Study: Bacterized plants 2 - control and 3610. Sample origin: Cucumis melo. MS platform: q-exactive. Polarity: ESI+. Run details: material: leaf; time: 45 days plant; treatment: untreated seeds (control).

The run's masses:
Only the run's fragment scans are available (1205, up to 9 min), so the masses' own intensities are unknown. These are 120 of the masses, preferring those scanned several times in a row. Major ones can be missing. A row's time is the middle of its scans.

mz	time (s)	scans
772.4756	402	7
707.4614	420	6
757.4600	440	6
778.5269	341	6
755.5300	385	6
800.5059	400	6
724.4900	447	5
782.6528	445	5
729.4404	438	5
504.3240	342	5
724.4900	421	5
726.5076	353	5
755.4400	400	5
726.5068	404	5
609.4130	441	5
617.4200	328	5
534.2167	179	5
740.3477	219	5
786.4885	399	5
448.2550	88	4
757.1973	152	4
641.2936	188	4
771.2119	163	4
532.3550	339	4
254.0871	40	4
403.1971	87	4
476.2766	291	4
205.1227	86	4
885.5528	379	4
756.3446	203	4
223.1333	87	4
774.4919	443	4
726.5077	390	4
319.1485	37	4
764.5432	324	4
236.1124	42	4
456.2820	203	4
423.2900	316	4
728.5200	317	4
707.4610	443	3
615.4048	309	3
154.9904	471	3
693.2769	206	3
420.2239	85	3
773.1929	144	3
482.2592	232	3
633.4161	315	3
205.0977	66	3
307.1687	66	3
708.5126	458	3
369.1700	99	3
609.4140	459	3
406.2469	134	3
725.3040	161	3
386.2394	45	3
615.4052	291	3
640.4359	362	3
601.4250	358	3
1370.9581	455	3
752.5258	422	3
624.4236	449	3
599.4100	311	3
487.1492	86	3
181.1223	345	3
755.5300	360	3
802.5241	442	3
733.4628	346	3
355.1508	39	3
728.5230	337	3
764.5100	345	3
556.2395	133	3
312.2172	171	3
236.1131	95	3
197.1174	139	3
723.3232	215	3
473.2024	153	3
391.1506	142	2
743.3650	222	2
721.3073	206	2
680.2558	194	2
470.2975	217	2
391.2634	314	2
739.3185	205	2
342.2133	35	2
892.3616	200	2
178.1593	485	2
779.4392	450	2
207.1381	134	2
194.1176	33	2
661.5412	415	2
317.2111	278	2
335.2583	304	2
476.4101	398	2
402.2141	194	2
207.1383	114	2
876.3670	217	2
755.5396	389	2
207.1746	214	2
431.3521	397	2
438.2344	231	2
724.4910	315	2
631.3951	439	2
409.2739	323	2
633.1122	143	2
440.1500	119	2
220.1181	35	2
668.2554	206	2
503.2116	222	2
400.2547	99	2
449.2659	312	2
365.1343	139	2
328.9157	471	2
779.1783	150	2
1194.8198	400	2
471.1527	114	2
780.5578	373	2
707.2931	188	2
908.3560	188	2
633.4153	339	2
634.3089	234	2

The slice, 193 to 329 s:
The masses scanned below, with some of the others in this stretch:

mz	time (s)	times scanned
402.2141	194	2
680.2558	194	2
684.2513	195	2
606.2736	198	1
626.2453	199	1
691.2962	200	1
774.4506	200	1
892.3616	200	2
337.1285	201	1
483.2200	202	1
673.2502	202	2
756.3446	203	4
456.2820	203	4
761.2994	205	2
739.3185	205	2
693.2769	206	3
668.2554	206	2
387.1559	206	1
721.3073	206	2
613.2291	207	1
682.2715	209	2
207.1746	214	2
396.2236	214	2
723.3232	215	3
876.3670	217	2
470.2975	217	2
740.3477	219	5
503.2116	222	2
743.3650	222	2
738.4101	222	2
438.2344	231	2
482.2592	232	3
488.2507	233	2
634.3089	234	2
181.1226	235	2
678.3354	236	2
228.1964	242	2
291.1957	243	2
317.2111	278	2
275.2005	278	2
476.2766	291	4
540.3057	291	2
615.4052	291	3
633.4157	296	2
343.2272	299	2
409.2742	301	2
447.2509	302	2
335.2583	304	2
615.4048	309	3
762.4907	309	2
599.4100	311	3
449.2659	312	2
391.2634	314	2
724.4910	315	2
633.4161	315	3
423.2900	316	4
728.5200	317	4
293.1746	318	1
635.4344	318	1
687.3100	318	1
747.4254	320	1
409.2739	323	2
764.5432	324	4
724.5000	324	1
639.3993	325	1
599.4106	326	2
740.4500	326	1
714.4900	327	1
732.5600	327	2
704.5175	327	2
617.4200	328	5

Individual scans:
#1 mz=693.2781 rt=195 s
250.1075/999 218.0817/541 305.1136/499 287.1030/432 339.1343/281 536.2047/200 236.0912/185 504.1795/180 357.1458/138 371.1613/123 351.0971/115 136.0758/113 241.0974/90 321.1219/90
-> Low-mass fragments fit 136.0758 C8H10NO+.

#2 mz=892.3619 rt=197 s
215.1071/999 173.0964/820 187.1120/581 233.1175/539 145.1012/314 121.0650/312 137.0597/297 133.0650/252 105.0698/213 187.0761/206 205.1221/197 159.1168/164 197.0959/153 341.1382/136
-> Best ion formula, uncertain: C43H58NO19+. A better scan would help confirm this. (p = 0.78).
Peak assignments: 105.0698 = C8H9+; 121.0650 = C8H9O+; 133.0650 = C9H9O+; 137.0597 = C8H9O2+; 145.1012 = C11H13+; 159.1168 = C12H15+; 173.0964 = C12H13O+; 187.0761 = C12H11O2+; 187.1120 = C13H15O+; 197.0959 = C14H13O+; 205.1221 = C13H17O2+; 215.1071 = C14H15O2+; 233.1175 = C14H17O3+; 341.1382 = C20H21O5+

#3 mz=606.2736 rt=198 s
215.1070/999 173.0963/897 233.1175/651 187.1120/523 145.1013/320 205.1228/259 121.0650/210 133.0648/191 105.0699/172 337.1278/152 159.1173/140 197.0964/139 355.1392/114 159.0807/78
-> Low-mass fragments fit 159.1173 C12H15+, 145.1013 C11H13+, 121.0650 C8H9O+, 105.0699 C8H9+. Candidate ion formulas, none certain: C27H44NO14+, score 0.37; C31H44NO9S+, score 0.12.

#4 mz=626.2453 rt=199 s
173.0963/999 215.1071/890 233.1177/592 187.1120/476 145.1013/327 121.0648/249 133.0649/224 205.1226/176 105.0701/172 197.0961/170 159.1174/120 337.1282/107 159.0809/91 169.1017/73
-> Best ion formula, uncertain: C29H40NO14+. (p = 0.69).
Peak assignments: 105.0701 = C8H9+; 121.0648 = C8H9O+; 133.0649 = C9H9O+; 145.1013 = C11H13+; 159.0809 = C11H11O+; 159.1174 = C12H15+; 169.1017 = C13H13+; 173.0963 = C12H13O+; 187.1120 = C13H15O+; 197.0961 = C14H13O+; 205.1226 = C13H17O2+; 215.1071 = C14H15O2+; 233.1177 = C14H17O3+; 337.1282 = C17H21O7+

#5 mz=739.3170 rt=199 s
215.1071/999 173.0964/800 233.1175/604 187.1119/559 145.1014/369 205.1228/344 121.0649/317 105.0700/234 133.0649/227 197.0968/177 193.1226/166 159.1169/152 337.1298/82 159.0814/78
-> Best ion formula, uncertain: C36H51O16+. This ion alone may not settle the call. (p = 0.88).
Peak assignments: 105.0700 = C8H9+; 121.0649 = C8H9O+; 133.0649 = C9H9O+; 145.1014 = C11H13+; 159.0814 = C11H11O+; 159.1169 = C12H15+; 173.0964 = C12H13O+; 187.1119 = C13H15O+; 193.1226 = C12H17O2+; 197.0968 = C14H13O+; 205.1228 = C13H17O2+; 215.1071 = C14H15O2+; 233.1175 = C14H17O3+; 337.1298 = C17H21O7+

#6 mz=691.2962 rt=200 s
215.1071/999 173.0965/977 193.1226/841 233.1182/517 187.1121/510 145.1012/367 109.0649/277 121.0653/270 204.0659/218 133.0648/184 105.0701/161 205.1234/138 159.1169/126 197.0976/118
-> Low-mass fragments fit 159.1169 C12H15+, 145.1012 C11H13+, 121.0653 C8H9O+, 109.0649 C7H9O+, 105.0701 C8H9+.

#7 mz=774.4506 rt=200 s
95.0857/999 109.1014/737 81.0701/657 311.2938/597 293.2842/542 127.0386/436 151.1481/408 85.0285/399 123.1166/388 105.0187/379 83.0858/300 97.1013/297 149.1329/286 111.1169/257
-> Low-mass fragments fit 151.1481 C11H19+, 149.1329 C11H17+, 123.1166 C9H15+, 111.1169 C8H15+, 109.1014 C8H13+, 105.0187 C3H5O4+, 97.1013 C7H13+, 95.0857 C7H11+, 85.0285 C4H5O2+, 83.0858 C6H11+, 81.0701 C6H9+.

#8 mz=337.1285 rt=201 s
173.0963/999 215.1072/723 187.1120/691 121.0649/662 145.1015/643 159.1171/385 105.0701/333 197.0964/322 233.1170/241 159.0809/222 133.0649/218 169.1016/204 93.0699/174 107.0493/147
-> Likely formula C17H20O7 ([M+H]+, ion C17H21O7+). (p = 0.81).
Peak assignments: 93.0699 = C7H9+; 105.0701 = C8H9+; 107.0493 = C7H7O+; 121.0649 = C8H9O+; 133.0649 = C9H9O+; 145.1015 = C11H13+; 159.0809 = C11H11O+; 159.1171 = C12H15+; 169.1016 = C13H13+; 173.0963 = C12H13O+; 187.1120 = C13H15O+; 197.0964 = C14H13O+; 215.1072 = C14H15O2+; 233.1170 = C14H17O3+

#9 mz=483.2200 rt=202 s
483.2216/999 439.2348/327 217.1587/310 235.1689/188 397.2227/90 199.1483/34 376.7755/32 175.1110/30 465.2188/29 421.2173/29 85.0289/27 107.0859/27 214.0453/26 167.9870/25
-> Likely formula C22H36O10 ([M+Na]+, ion C22H36NaO10+). This ion alone may not settle the call. (p = 0.81).
Peak assignments: 85.0289 = C4H5O2+; 107.0859 = C8H11+; 175.1110 = C12H15O+; 199.1483 = C15H19+; 217.1587 = C15H21O+; 235.1689 = C15H23O2+; 397.2227 = C21H33O7+ loss of CH3NaO3; 483.2216 = precursor

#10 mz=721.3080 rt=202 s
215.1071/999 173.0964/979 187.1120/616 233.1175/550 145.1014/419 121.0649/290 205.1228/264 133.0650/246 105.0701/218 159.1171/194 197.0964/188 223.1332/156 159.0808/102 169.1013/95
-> Candidate ion formulas, none certain: C36H49O15+, score 0.72. If right, neutral C36H48O15, [M+H]+. If C36H49O15+: assigned product ions: 233.1175 C14H17O3+, 223.1332 C13H19O3+, 215.1071 C14H15O2+, 205.1228 C13H17O2+, 197.0964 C14H13O+, 187.1120 C13H15O+, 173.0964 C12H13O+, 169.1013 C13H13+, 159.1171 C12H15+, 159.0808 C11H11O+, 145.1014 C11H13+, 133.0650 C9H9O+, 121.0649 C8H9O+, 105.0701 C8H9+.

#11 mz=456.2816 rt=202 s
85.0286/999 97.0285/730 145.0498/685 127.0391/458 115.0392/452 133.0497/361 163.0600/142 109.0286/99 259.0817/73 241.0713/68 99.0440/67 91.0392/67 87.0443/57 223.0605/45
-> [M+NH4]+ of C20H38O10; a weak lead is CCCCCCCCOC1OC(COC2OC(C)C(O)C(O)C2O)C(O)C(O)C1O or something close to it. (p = 0.52). Likely class: Fatty Acyls.
Peak assignments: 85.0286 = C4H5O2+; 87.0443 = C4H7O2+; 91.0392 = C3H7O3+; 97.0285 = C5H5O2+; 99.0440 = C5H7O2+; 109.0286 = C6H5O2+; 115.0392 = C5H7O3+; 127.0391 = C6H7O3+; 133.0497 = C5H9O4+; 145.0498 = C6H9O4+; 163.0600 = C6H11O5+; 223.0605 = C11H11O5+; 241.0713 = C11H13O6+

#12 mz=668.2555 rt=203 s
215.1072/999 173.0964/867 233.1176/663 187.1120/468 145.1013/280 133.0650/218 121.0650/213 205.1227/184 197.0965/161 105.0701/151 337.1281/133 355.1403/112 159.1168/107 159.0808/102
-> Likely formula C31H38O15 ([M+NH4]+, ion C31H42NO15+). (p = 0.72).
Peak assignments: 105.0701 = C8H9+; 121.0650 = C8H9O+; 133.0650 = C9H9O+; 145.1013 = C11H13+; 159.0808 = C11H11O+; 159.1168 = C12H15+; 173.0964 = C12H13O+; 187.1120 = C13H15O+; 197.0965 = C14H13O+; 205.1227 = C13H17O2+; 215.1072 = C14H15O2+; 233.1176 = C14H17O3+; 337.1281 = C17H21O7+; 355.1403 = C17H23O8+

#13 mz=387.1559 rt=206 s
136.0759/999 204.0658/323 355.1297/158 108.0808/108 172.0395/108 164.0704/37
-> Best ion formula, uncertain: C20H23N2O6+. This ion alone may not settle the call. (p = 0.82).
Peak assignments: 108.0808 = C7H10N+; 136.0759 = C8H10NO+; 172.0395 = C10H6NO2+; 204.0658 = C11H10NO3+; 355.1297 = C19H19N2O5+ loss of CH4O

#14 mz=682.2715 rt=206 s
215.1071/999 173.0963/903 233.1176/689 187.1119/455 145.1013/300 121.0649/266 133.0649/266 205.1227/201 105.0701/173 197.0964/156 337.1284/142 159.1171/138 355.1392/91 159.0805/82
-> Candidate ion formulas, none certain: C32H44NO15+, score 0.78. If right, neutral C32H40O15, [M+NH4]+. If C32H44NO15+: fragment formulas: 355.1392 C17H23O8+, 337.1284 C17H21O7+, 233.1176 C14H17O3+, 215.1071 C14H15O2+, 205.1227 C13H17O2+, 197.0964 C14H13O+, 187.1119 C13H15O+, 173.0963 C12H13O+, 159.1171 C12H15+, 159.0805 C11H11O+, 145.1013 C11H13+, 133.0649 C9H9O+, 121.0649 C8H9O+, 105.0701 C8H9+.

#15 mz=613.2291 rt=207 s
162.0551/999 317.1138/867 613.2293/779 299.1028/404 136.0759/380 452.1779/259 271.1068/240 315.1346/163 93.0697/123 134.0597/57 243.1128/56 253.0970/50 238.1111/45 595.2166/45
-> Low-mass fragments fit 136.0759 C8H10NO+, 93.0697 C7H9+. Often a marker: 136.0759 (tyrosine immonium); isomers are possible.

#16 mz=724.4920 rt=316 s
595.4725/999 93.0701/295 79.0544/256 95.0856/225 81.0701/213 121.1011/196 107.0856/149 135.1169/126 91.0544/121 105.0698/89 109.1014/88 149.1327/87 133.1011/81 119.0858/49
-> [M+NH4]+ of C40H67O8P; probably CCC=CCC=CCC=CCCCCCCCC(=O)OCC(COP(=O)(O)OC)OC(=O)CCCCCCCC=CCC=CCC=CCC or a near isomer. (p = 0.81).
Peak assignments: 79.0544 = C6H7+; 81.0701 = C6H9+; 91.0544 = C7H7+; 93.0701 = C7H9+; 95.0856 = C7H11+; 105.0698 = C8H9+; 107.0856 = C8H11+; 109.1014 = C8H13+; 119.0858 = C9H11+; 121.1011 = C9H13+; 133.1011 = C10H13+; 135.1169 = C10H15+; 149.1327 = C11H17+

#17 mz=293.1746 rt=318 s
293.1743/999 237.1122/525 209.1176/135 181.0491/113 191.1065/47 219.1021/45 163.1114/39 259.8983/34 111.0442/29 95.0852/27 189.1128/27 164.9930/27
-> Likely formula C17H24O4 ([M+H]+, ion C17H25O4+). (p = 0.81).
Peak assignments: 95.0852 = C7H11+; 111.0442 = C6H7O2+; 163.1114 = C11H15O+; 181.0491 = C9H9O4+; 189.1128 = C9H17O4+; 191.1065 = C12H15O2+; 209.1176 = C12H17O3+ loss of C5H8O; 219.1021 = C13H15O3+ loss of C4H10O; 237.1122 = C13H17O4+ loss of C4H8; 293.1743 = precursor

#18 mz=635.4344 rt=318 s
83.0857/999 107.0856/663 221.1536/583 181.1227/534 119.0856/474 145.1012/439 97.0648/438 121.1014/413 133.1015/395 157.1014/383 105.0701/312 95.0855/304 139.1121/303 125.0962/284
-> Low-mass fragments fit 157.1014 C12H13+, 145.1012 C11H13+, 139.1121 C9H15O+, 133.1015 C10H13+, 125.0962 C8H13O+, 121.1014 C9H13+, 119.0856 C9H11+, 107.0856 C8H11+, 105.0701 C8H9+, 97.0648 C6H9O+, 95.0855 C7H11+, 83.0857 C6H11+.

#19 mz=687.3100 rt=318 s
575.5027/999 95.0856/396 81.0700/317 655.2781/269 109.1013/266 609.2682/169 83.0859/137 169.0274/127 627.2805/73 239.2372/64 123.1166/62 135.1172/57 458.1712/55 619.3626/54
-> Low-mass fragments fit 135.1172 C10H15+, 123.1166 C9H15+, 109.1013 C8H13+, 95.0856 C7H11+, 83.0859 C6H11+, 81.0700 C6H9+.

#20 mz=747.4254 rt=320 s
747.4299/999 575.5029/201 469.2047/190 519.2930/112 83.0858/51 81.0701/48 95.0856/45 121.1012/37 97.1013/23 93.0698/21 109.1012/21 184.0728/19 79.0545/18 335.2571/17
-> Low-mass fragments fit 121.1012 C9H13+, 109.1012 C8H13+, 97.1013 C7H13+, 95.0856 C7H11+, 93.0698 C7H9+, 83.0858 C6H11+, 81.0701 C6H9+, 79.0545 C6H7+.

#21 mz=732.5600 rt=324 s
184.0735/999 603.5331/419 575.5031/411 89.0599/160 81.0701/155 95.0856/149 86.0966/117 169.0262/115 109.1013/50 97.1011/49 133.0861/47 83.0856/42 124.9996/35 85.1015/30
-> Low-mass fragments fit 109.1013 C8H13+, 95.0856 C7H11+, 89.0599 C4H9O2+, 86.0966 C5H12N+, 81.0701 C6H9+. Often a marker: 89.0599 (polyethylene glycol unit); isomers are possible.

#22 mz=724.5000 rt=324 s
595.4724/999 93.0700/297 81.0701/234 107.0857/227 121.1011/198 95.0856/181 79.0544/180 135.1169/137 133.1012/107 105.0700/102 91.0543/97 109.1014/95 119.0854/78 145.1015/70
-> Candidate ion formulas, none certain: C40H70NO10+, score 0.82. If C40H70NO10+: fragment formulas: 595.4724 C39H63O4+, 145.1015 C11H13+, 135.1169 C10H15+, 133.1012 C10H13+, 121.1011 C9H13+, 119.0854 C9H11+, 109.1014 C8H13+, 107.0857 C8H11+, 105.0700 C8H9+, 95.0856 C7H11+, 93.0700 C7H9+, 91.0543 C7H7+, 81.0701 C6H9+, 79.0544 C6H7+.

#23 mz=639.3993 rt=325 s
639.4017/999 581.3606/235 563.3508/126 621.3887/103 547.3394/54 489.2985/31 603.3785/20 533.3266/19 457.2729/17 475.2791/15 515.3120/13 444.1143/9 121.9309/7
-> Best ion formula, uncertain: C40H56NaO5+. This ion alone may not settle the call. (p = 0.64).
Peak assignments: 515.3120 = C32H44NaO4+; 547.3394 = C33H48NaO5+ loss of C7H8; 639.4017 = precursor

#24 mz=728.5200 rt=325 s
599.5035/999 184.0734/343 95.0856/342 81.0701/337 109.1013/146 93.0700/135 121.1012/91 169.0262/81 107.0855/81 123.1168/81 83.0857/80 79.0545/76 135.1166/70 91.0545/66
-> Best ion formula, uncertain: C40H75NO8P+. (p = 0.85). Likely class: Glycerophospholipids.
Peak assignments: 79.0545 = C6H7+; 81.0701 = C6H9+; 83.0857 = C6H11+; 91.0545 = C7H7+; 93.0700 = C7H9+; 95.0856 = C7H11+; 107.0855 = C8H11+; 109.1013 = C8H13+; 121.1012 = C9H13+; 123.1168 = C9H15+; 135.1166 = C10H15+; 169.0262 = C4H10O5P+; 184.0734 = C5H15NO4P+; 599.5035 = C39H67O4+

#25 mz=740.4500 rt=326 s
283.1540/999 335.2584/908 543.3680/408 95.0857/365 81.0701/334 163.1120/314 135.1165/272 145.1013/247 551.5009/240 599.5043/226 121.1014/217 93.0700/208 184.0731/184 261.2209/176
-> Low-mass fragments fit 163.1120 C11H15O+, 145.1013 C11H13+, 135.1165 C10H15+, 121.1014 C9H13+, 95.0857 C7H11+, 93.0700 C7H9+, 81.0701 C6H9+.

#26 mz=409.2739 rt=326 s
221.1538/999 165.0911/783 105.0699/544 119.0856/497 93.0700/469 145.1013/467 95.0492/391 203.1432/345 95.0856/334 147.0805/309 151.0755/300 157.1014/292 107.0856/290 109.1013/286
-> Likely formula C27H36O3 ([M+H]+, ion C27H37O3+). (p = 0.82). Likely class: Prenol lipids.
Chance of each structure for C27H36O3 [M+H]+: Apo-10'-violaxanthal, CC(C=CC=O)=CC=CC=C(C)C=CC=C(C)C=CC12OC1(C)CC(O)CC2(C)C 0.23; CC(C=CC=O)=CC=CC=C(C)C=CC=C(C)C1C=C2C(C)(C)CC(O)CC2(C)O1 (in silico) 0.05; CC(=O)CCCC(C)(C)C(=O)C=CC(C)=CC=CC(C)=CC=CC=C(C)C=CC=O 0.03; not listed 0.69
Peak assignments: 93.0700 = C7H9+; 95.0492 = C6H7O+; 95.0856 = C7H11+; 105.0699 = C8H9+; 107.0856 = C8H11+; 109.1013 = C8H13+; 119.0856 = C9H11+; 145.1013 = C11H13+; 147.0805 = C10H11O+; 151.0755 = C9H11O2+; 157.1014 = C12H13+; 165.0911 = C10H13O2+; 203.1432 = C14H19O+; 221.1538 = C14H21O2+

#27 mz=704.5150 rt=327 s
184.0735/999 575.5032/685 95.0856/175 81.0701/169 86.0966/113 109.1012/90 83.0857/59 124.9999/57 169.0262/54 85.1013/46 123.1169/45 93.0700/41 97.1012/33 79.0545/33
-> Best ion formula, uncertain: C38H73NO8P+. The selected precursor is its M+2 isotope peak. (p = 0.64)

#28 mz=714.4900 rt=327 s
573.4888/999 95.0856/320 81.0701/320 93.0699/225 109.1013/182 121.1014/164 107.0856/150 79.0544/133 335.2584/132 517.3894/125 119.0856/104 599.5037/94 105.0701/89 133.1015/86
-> Low-mass fragments fit 133.1015 C10H13+, 121.1014 C9H13+, 119.0856 C9H11+, 109.1013 C8H13+, 107.0856 C8H11+, 105.0701 C8H9+, 95.0856 C7H11+, 93.0699 C7H9+, 81.0701 C6H9+, 79.0544 C6H7+. Candidate ion formulas, none certain: C37H68N3O10+, score 0.24.

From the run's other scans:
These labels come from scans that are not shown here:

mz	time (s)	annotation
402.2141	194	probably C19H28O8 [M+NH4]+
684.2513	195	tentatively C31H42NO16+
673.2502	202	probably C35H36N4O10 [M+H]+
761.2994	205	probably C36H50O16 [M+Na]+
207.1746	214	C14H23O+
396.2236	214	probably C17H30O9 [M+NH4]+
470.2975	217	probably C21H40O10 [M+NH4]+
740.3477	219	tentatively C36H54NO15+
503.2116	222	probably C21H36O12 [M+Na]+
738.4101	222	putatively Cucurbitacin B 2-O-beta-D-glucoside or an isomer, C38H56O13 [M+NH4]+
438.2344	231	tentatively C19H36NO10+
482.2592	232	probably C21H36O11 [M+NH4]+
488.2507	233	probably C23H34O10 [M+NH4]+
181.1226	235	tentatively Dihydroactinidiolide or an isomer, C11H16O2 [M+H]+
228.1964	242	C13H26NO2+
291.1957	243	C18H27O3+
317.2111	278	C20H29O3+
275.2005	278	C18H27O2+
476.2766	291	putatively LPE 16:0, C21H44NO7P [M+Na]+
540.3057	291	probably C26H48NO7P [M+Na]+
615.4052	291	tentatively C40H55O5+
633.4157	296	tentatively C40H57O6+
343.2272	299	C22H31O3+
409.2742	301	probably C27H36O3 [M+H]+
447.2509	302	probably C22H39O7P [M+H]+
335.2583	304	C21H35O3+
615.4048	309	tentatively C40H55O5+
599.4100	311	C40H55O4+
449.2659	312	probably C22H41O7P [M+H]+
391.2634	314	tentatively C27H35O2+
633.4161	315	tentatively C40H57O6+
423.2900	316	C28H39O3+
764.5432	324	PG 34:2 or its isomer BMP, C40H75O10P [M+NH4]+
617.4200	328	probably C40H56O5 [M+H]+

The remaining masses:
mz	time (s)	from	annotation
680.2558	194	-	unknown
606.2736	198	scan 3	unknown
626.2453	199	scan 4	tentatively C29H40NO14+
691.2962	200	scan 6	unknown
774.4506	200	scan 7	unknown
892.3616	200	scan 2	tentatively C43H58NO19+
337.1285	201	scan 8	probably C17H20O7 [M+H]+
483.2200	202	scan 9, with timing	probably C22H36O10 [M+Na]+, though it may just be [M+2Na-H]+ of the molecule that gives 456.2820 (C20H38O10)
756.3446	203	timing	probably [M+NH4]+ of the molecule that gives 761.2994 (C36H50O16)
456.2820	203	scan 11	tentatively CCCCCCCCOC1OC(COC2OC(C)C(O)C(O)C2O)C(O)C(O)C1O or an isomer, C20H38O10 [M+NH4]+
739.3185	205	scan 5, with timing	probably [M+H]+ of the molecule that gives 761.2994 (C36H50O16)
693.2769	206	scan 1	unknown
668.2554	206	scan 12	probably C31H38O15 [M+NH4]+
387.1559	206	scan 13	tentatively C20H23N2O6+
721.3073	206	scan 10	unknown
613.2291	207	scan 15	unknown
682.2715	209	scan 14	unknown
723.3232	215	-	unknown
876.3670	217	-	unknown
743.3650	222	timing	probably [M+Na]+ of the molecule that gives 738.4101 (putatively Cucurbitacin B 2-O-beta-D-glucoside or an isomer)
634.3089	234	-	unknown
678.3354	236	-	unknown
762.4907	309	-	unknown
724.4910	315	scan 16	likely CCC=CCC=CCC=CCCCCCCCC(=O)OCC(COP(=O)(O)OC)OC(=O)CCCCCCCC=CCC=CCC=CCC or an isomer, C40H67O8P [M+NH4]+
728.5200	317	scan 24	tentatively C40H75NO8P+
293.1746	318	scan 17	probably C17H24O4 [M+H]+
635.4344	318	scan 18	unknown
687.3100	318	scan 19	unknown
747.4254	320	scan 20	unknown
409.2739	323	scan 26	probably C27H36O3 [M+H]+
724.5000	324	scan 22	unknown
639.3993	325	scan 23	tentatively C40H56NaO5+
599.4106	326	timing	probably [M+H-H2O]+ of the molecule that gives 617.4200 (C40H56O5)
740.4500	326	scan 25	unknown
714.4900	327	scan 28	unknown
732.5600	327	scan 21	unknown
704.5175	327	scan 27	perhaps an isotope peak of C38H73NO8P+

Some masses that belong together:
- At 205 s, 3 masses probably come from one molecule, C36H50O16: 761.2994 [M+Na]+, 739.3185 [M+H]+ and 756.3446 [M+NH4]+.
- At 222 s, 2 masses probably come from one molecule, putatively Cucurbitacin B 2-O-beta-D-glucoside or an isomer (C38H56O13): 738.4101 [M+NH4]+ and 743.3650 [M+Na]+.
- At 328 s, 2 masses probably come from one molecule, C40H56O5: 617.4200 [M+H]+ and 599.4106 [M+H-H2O]+.